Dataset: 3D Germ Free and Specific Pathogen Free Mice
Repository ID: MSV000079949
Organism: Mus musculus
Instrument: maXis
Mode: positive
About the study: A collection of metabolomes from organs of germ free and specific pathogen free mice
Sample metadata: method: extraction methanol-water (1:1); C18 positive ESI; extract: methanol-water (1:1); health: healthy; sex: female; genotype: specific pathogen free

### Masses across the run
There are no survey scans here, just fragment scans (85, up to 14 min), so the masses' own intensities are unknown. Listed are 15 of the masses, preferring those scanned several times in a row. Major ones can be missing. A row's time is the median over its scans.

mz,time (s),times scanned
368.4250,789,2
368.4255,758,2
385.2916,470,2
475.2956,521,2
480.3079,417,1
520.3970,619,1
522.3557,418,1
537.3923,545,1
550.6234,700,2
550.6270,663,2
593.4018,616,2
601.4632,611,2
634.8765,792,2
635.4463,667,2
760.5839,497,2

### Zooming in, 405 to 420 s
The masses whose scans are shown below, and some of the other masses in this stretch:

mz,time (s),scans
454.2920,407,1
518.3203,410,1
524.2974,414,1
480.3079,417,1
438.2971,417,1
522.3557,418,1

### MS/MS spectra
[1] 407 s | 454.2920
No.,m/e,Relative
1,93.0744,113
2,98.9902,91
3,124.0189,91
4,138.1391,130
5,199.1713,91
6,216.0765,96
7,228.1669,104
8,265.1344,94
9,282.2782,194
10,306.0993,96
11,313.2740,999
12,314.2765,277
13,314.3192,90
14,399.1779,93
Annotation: LPE 16:0, C21H44NO7P, [M+H]+; lysophosphatidylethanolamine by its class-specific fragments.

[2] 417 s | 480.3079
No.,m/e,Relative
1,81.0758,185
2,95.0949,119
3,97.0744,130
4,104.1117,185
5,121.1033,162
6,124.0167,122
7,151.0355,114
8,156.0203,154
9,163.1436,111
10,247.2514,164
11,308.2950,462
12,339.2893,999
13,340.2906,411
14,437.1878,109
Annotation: [M+H]+ of LPE 18:1, C23H46NO7P (rule-based lipid annotation).

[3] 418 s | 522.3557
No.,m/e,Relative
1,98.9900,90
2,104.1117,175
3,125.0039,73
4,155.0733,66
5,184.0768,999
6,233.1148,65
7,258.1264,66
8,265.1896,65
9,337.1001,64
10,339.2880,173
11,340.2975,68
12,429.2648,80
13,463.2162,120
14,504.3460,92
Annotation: The ion is C26H53NO7P+. Estimated probability 0.99. Likely class: Glycerophospholipids.

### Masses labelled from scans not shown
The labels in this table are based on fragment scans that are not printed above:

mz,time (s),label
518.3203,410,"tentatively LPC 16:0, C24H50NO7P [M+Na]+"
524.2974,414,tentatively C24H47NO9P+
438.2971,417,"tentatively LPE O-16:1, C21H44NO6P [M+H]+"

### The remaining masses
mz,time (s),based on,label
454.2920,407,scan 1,"LPE 16:0, C21H44NO7P [M+H]+"
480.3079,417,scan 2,"LPE 18:1, C23H46NO7P [M+H]+"
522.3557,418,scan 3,C26H53NO7P+